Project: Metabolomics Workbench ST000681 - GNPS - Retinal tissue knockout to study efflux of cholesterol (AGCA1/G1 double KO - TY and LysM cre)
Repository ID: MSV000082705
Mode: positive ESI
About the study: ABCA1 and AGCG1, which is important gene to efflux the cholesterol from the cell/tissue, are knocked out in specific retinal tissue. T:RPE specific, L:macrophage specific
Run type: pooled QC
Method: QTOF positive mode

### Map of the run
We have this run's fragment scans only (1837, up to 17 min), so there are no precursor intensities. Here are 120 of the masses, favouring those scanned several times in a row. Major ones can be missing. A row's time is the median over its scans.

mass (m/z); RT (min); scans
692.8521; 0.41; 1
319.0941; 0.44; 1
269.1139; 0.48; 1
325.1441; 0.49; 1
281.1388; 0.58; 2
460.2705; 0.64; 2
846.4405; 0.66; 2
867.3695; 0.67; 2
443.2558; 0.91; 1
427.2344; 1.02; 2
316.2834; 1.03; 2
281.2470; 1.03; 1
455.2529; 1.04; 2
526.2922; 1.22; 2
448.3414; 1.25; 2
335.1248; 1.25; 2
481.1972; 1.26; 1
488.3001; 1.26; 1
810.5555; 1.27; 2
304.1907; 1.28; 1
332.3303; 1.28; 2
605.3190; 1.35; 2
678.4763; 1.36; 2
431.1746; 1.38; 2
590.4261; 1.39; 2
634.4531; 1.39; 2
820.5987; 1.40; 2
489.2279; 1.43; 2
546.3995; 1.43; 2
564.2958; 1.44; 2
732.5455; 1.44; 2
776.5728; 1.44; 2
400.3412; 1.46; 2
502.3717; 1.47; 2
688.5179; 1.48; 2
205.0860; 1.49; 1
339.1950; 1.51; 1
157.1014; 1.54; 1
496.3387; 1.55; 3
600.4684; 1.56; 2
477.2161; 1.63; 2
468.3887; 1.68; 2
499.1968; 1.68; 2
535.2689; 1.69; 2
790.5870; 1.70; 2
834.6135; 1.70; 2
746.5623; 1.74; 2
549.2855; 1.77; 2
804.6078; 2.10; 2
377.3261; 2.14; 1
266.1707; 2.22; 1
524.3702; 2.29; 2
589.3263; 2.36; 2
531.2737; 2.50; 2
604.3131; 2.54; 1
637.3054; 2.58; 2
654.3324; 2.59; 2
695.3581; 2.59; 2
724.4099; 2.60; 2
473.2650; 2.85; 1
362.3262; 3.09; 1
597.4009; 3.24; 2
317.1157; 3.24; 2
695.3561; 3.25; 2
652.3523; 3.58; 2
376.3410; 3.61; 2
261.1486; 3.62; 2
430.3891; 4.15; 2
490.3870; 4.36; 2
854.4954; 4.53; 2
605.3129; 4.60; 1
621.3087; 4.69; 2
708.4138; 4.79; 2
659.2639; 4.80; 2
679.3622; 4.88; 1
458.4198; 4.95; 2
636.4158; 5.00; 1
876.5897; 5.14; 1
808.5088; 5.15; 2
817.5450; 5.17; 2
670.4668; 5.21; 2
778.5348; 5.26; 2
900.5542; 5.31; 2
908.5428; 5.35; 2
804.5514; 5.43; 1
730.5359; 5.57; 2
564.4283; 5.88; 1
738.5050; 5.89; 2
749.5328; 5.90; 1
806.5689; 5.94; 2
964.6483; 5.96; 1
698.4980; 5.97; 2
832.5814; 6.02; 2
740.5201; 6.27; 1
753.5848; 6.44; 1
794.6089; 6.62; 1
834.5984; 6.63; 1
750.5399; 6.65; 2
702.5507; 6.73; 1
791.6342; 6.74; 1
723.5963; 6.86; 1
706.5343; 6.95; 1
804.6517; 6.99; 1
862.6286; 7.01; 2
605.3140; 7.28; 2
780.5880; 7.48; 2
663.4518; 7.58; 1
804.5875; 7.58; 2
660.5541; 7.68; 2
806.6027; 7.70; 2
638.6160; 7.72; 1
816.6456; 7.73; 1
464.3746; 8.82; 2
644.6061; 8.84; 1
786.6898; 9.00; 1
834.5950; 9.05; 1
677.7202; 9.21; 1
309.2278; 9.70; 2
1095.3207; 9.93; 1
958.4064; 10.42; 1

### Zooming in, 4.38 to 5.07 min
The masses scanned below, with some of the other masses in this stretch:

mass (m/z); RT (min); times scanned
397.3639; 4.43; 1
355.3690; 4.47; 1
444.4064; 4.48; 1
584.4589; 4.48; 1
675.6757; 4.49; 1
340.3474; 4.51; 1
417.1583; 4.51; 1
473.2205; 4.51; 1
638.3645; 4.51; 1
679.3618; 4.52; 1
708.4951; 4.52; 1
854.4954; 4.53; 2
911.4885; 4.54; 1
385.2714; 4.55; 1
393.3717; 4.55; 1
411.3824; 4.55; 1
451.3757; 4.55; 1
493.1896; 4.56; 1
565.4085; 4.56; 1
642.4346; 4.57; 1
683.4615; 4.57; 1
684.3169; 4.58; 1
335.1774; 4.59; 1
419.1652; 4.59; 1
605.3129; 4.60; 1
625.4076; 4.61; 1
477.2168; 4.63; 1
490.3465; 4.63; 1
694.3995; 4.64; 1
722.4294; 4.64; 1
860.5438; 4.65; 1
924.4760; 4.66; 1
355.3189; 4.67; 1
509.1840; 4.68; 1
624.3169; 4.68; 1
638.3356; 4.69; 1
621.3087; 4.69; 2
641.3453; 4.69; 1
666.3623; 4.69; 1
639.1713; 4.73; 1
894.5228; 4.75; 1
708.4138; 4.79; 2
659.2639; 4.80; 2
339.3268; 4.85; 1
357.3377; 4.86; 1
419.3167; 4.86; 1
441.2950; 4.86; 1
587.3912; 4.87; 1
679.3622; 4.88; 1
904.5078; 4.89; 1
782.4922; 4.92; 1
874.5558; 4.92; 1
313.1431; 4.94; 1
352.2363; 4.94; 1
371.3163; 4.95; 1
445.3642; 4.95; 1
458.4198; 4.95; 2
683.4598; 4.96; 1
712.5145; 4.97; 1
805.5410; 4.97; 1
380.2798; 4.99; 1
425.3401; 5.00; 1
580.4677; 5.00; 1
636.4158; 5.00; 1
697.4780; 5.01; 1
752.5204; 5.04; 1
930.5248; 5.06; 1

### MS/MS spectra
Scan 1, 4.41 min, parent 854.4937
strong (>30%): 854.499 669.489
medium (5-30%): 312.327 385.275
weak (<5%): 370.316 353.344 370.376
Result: [M+H]+ of PS 42:11, C48H72NO10P (rule-based lipid annotation). Only the total of carbons and double bonds is known.
Assigned peaks:
854.499 C48H73NO10P+ (precursor)
385.275 C25H37O3+
312.327 C20H42NO+

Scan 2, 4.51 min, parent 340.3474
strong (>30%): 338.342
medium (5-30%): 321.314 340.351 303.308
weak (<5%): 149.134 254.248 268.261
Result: Tentative composition C22H44NO+. The selected precursor is its M+2 isotope peak.

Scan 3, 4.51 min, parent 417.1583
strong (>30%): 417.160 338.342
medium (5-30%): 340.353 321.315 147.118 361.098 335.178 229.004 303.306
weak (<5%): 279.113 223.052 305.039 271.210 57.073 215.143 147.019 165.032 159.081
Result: Precursor loses C4H8 to 361.098. By mass alone: 147.118 C11H15+. No formula scored well. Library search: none.

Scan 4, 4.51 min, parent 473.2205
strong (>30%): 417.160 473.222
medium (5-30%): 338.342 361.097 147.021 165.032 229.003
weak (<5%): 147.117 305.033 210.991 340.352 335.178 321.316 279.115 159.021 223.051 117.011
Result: Precursor loses C4H8 to 417.160. Formula candidates: C23H39O6P2+, score 0.22. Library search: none.

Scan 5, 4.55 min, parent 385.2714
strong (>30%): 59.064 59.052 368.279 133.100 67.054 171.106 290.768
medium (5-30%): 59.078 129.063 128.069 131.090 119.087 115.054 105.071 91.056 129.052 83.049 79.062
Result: By mass alone: 115.054 C9H7+, 105.071 C8H9+, 67.054 C5H7+. No formula scored well. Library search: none.

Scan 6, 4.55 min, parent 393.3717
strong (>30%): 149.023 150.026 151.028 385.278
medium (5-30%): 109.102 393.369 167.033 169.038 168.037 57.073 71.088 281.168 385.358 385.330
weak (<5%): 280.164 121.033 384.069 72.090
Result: The ion is C26H49O2+. This ion alone may not settle the call. Much of the strong signal is not assigned to this ion.

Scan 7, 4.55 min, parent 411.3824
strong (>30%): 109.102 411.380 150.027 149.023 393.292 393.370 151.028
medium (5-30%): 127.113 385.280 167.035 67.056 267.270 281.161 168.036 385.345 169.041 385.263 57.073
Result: By mass alone: 127.113 C8H15O+, 109.102 C8H13+. No formula scored well. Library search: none.

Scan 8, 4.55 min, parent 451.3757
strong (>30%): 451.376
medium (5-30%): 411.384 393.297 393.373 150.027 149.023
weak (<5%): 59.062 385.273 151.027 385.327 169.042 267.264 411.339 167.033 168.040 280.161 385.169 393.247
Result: Ion C26H52NaO4+, likely [M+Na]+ of C26H52O4; structure open. This ion alone may not settle the call.
Assigned peaks:
451.376 C26H52NaO4+ (precursor)
411.384 C26H51O3+ (loss of HNaO)
393.297 C22H42NaO4+ (loss of C4H10)

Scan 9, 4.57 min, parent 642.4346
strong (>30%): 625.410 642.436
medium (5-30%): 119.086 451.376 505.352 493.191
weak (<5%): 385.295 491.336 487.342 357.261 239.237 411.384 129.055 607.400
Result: Precursor loses NH3 to 625.410. Formula candidates: C38H60NO7+, score 0.82. Assuming C38H60NO7+: assigned product ions: 625.410 C38H57O7+, 505.352 C30H49O6+, 491.336 C29H47O6+, 451.376 C28H51O4+, 385.295 C22H41O5+, 119.086 C9H11+. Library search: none.

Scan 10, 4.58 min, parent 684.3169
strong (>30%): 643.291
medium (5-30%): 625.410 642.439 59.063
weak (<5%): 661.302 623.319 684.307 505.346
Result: Tentative composition C35H53NNaO7P2+. This ion alone may not settle the call.
Assigned peaks:
643.291 C33H50NaO7P2+ (loss of C2H3N)

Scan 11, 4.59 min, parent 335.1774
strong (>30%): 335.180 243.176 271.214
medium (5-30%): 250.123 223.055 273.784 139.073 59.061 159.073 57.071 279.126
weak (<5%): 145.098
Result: By mass alone: 59.061 C2H7N2+, 57.071 C4H9+. No formula scored well. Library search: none.

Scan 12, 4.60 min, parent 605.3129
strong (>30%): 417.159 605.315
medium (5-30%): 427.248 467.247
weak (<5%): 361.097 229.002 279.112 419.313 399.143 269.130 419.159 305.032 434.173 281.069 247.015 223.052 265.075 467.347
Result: Tentative composition C33H51O6P2+. A better scan would help confirm this.
Chance of each structure for C33H50O6P2 [M+H]+:
Bis (2,4-di-tert-butylphenyl) pentaerythritol diphosphite, CC(C)(C)c1ccc(OP2OCC3(CO2)COP(Oc2ccc(C(C)(C)C)cc2C(C)(C)C)OC3)c(C(C)(C)C)c1: 0.22
CC(C)(C)c1cccc(C(C)(C)C)c1OP1OCC2(CO1)COP(Oc1c(C(C)(C)C)cccc1C(C)(C)C)OC2: 0.07
CC(C)Cc1ccc(OP2OCC3(COP(Oc4ccc(C(C)(C)C)cc4CC(C)C)OC3)CO2)c(C(C)(C)C)c1: 0.05
other: 0.66
Assigned peaks:
605.315 C33H51O6P2+ (precursor)
467.247 C25H41O4P2+
417.159 C19H31O6P2+

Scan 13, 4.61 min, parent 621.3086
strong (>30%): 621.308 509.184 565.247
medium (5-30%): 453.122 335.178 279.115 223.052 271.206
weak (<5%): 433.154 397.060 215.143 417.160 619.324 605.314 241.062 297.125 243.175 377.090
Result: Ion C33H51O7P2+, likely [M+H]+ of C33H50O7P2; structure open. Class: Benzene and substituted derivatives.
Assigned peaks:
621.308 C33H51O7P2+ (precursor)
565.247 C29H43O7P2+ (loss of C4H8)
509.184 C25H35O7P2+
453.122 C21H27O7P2+
433.154 C19H31O7P2+
417.160 C19H31O6P2+
397.060 C17H19O7P2+
335.178 C19H28O3P+
279.115 C15H20O3P+
271.206 C19H27O+
223.052 C11H12O3P+
215.143 C15H19O+

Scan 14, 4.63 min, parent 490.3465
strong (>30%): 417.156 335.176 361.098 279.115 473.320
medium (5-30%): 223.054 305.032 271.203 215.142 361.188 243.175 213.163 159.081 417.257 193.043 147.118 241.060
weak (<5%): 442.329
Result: Tentative composition C29H49NO3P+. A better scan would help confirm this.

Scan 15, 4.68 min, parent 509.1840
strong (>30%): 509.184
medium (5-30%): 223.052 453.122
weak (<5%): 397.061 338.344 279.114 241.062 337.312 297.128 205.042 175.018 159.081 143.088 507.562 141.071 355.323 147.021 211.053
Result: Reads as metal adduct ion.

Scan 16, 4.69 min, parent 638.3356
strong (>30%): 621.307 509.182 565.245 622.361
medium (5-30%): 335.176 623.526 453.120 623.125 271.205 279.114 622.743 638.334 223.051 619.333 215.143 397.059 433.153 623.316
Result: Elutes with scan 13, and together they fit one molecule, C33H50O7P2, as [M+H]+ there and [M+NH4]+ here. That would make the ion C33H54NO7P2+.

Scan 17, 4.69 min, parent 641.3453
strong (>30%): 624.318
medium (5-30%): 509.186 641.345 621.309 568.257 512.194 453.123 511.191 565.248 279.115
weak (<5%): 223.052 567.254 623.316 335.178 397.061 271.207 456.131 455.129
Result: No formula scored well. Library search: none.

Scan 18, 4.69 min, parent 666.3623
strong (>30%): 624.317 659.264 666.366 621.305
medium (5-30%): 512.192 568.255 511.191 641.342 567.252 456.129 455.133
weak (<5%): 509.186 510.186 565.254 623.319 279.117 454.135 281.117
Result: Precursor loses C3H6 to 624.317, C2H7N to 621.305. No formula scored well. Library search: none.

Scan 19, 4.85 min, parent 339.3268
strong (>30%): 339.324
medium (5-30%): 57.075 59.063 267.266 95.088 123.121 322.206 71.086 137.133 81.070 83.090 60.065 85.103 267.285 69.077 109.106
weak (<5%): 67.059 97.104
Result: By mass alone: 137.133 C10H17+, 81.070 C6H9+, 71.086 C5H11+. No formula scored well. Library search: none.

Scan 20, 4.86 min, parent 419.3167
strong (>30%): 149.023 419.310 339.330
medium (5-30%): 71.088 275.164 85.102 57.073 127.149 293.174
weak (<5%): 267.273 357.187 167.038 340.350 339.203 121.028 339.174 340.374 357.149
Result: By mass alone: 127.149 C9H19+, 85.102 C6H13+. No formula scored well. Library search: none.

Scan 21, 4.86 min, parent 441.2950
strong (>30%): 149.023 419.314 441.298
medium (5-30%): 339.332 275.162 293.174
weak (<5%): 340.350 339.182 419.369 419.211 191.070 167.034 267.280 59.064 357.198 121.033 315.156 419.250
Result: Tentative composition C26H42NaO4+.
Chance of each structure for C26H42O4 [M+Na]+:
dinonyl benzene-1,4-dicarboxylate, CCCCCCCCCOC(=O)c1ccc(C(=O)OCCCCCCCCC)cc1: 0.08
Diisononyl phthalate, CC(C)CCCCCCOC(=O)c1ccccc1C(=O)OCCCCCCC(C)C: 0.06
other: 0.86
Assigned peaks:
441.298 C26H42NaO4+ (precursor)
275.162 C15H24NaO3+
149.023 C8H5O3+

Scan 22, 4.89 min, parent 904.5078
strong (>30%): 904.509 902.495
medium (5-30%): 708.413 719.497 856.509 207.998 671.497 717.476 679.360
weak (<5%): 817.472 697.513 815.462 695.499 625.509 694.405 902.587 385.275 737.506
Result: The ion is C50H76NNaO10P+. This ion alone may not settle the call.

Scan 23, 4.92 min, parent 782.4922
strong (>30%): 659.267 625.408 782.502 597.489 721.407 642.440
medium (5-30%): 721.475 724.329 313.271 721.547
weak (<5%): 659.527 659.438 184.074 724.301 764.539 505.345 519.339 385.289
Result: phosphatidylserine; PS 36:5; C42H72NO10P; [M+H]+.
Assigned peaks:
782.502 C42H73NO10P+ (precursor)
642.440 C38H60NO7+
625.408 C31H62O10P+

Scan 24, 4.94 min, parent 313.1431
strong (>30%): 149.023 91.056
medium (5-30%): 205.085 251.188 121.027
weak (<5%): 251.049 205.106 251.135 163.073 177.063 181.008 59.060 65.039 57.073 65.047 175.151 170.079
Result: Likely Benzyl butyl phthalate, CCCCOC(=O)c1ccccc1C(=O)OCc1ccccc1 or a close isomer (C19H20O4, [M+H]+). A better scan would help confirm this.
Chance of each structure for C19H20O4 [M+H]+:
Benzyl butyl phthalate, CCCCOC(=O)c1ccccc1C(=O)OCc1ccccc1: 0.35
other: 0.65
Assigned peaks:
205.085 C12H13O3+
149.023 C8H5O3+

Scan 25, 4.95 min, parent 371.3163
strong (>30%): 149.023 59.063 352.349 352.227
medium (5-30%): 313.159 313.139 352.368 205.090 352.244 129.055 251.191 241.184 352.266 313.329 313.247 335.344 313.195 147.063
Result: Tentative composition C22H43O4+. This spectrum alone may not be enough to confirm it. Much of the strong signal is not assigned to this ion.

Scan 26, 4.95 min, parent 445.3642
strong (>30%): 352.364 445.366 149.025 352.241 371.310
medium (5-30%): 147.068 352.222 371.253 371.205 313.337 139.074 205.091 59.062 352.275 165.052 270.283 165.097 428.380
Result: No formula scored well. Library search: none.

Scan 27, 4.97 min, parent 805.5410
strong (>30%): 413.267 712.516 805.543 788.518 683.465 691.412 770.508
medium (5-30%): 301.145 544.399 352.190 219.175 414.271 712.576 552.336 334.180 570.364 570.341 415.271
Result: Precursor loses NH3 to 788.518, H2O + NH3 to 770.508. No formula scored well. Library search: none.

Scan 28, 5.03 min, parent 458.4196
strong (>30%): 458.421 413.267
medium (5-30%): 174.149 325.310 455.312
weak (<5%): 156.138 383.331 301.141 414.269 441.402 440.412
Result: Tentative composition C27H56NO4+.

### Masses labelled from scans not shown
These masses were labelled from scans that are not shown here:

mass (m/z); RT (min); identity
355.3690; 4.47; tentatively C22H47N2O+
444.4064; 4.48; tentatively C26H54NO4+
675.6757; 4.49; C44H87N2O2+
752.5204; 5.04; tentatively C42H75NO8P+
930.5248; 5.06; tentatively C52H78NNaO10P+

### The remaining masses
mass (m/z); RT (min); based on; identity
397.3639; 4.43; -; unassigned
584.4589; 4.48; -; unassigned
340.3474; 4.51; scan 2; perhaps an isotope peak of C22H44NO+
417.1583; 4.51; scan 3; unassigned
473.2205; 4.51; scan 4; unassigned
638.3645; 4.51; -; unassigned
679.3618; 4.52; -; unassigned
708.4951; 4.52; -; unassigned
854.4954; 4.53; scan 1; PS 42:11, C48H72NO10P [M+H]+
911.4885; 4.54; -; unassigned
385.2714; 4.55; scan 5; unassigned
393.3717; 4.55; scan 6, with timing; probably [M+H-2H2O]+ of the molecule that gives 451.3757 (C26H52O4)
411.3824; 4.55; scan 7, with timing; probably [M+H-H2O]+ of the molecule that gives 451.3757 (C26H52O4)
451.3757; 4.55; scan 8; probably C26H52O4 [M+Na]+
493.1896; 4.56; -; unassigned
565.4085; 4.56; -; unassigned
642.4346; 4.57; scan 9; unassigned
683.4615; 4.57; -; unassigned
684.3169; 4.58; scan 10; tentatively C35H53NNaO7P2+
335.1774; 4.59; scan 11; unassigned
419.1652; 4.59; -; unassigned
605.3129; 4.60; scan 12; tentatively C33H51O6P2+
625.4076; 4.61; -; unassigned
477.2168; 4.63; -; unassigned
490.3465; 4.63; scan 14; tentatively C29H49NO3P+
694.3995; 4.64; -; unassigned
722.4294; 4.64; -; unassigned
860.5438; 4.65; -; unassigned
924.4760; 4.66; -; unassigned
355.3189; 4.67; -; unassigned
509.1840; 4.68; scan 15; probably a metal adduct ion
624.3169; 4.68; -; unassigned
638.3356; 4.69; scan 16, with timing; probably [M+NH4]+ of the molecule that gives 621.3087 (C33H50O7P2)
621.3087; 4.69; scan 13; probably C33H50O7P2 [M+H]+
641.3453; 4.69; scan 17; unassigned
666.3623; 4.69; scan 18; unassigned
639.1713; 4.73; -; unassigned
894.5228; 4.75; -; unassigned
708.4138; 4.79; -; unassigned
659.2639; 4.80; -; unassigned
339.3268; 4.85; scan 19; unassigned
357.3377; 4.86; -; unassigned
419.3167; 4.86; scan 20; unassigned
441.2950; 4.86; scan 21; tentatively C26H42NaO4+
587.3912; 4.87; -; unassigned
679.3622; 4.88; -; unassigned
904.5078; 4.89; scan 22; probably C50H76NNaO10P+
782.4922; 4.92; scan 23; PS 36:5, C42H72NO10P [M+H]+
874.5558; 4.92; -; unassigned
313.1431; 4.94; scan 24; likely Benzyl butyl phthalate or an isomer, C19H20O4 [M+H]+, usually a lab contaminant
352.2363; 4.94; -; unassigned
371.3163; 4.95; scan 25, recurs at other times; tentatively C22H43O4+ (the spectrum may be mixed) (perhaps background, or a peak's tail)
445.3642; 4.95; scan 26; unassigned
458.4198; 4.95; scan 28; tentatively C27H56NO4+
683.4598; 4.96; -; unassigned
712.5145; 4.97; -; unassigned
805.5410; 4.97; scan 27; unassigned
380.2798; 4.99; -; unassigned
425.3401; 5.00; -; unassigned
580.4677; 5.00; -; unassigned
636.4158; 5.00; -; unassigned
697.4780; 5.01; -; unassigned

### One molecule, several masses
- At 4.55 min, 3 masses probably come from one molecule, C26H52O4: 451.3757 [M+Na]+, 411.3824 [M+H-H2O]+ and 393.3717 [M+H-2H2O]+.
- At 4.69 min, 2 masses probably come from one molecule, C33H50O7P2: 621.3087 [M+H]+ and 638.3356 [M+NH4]+.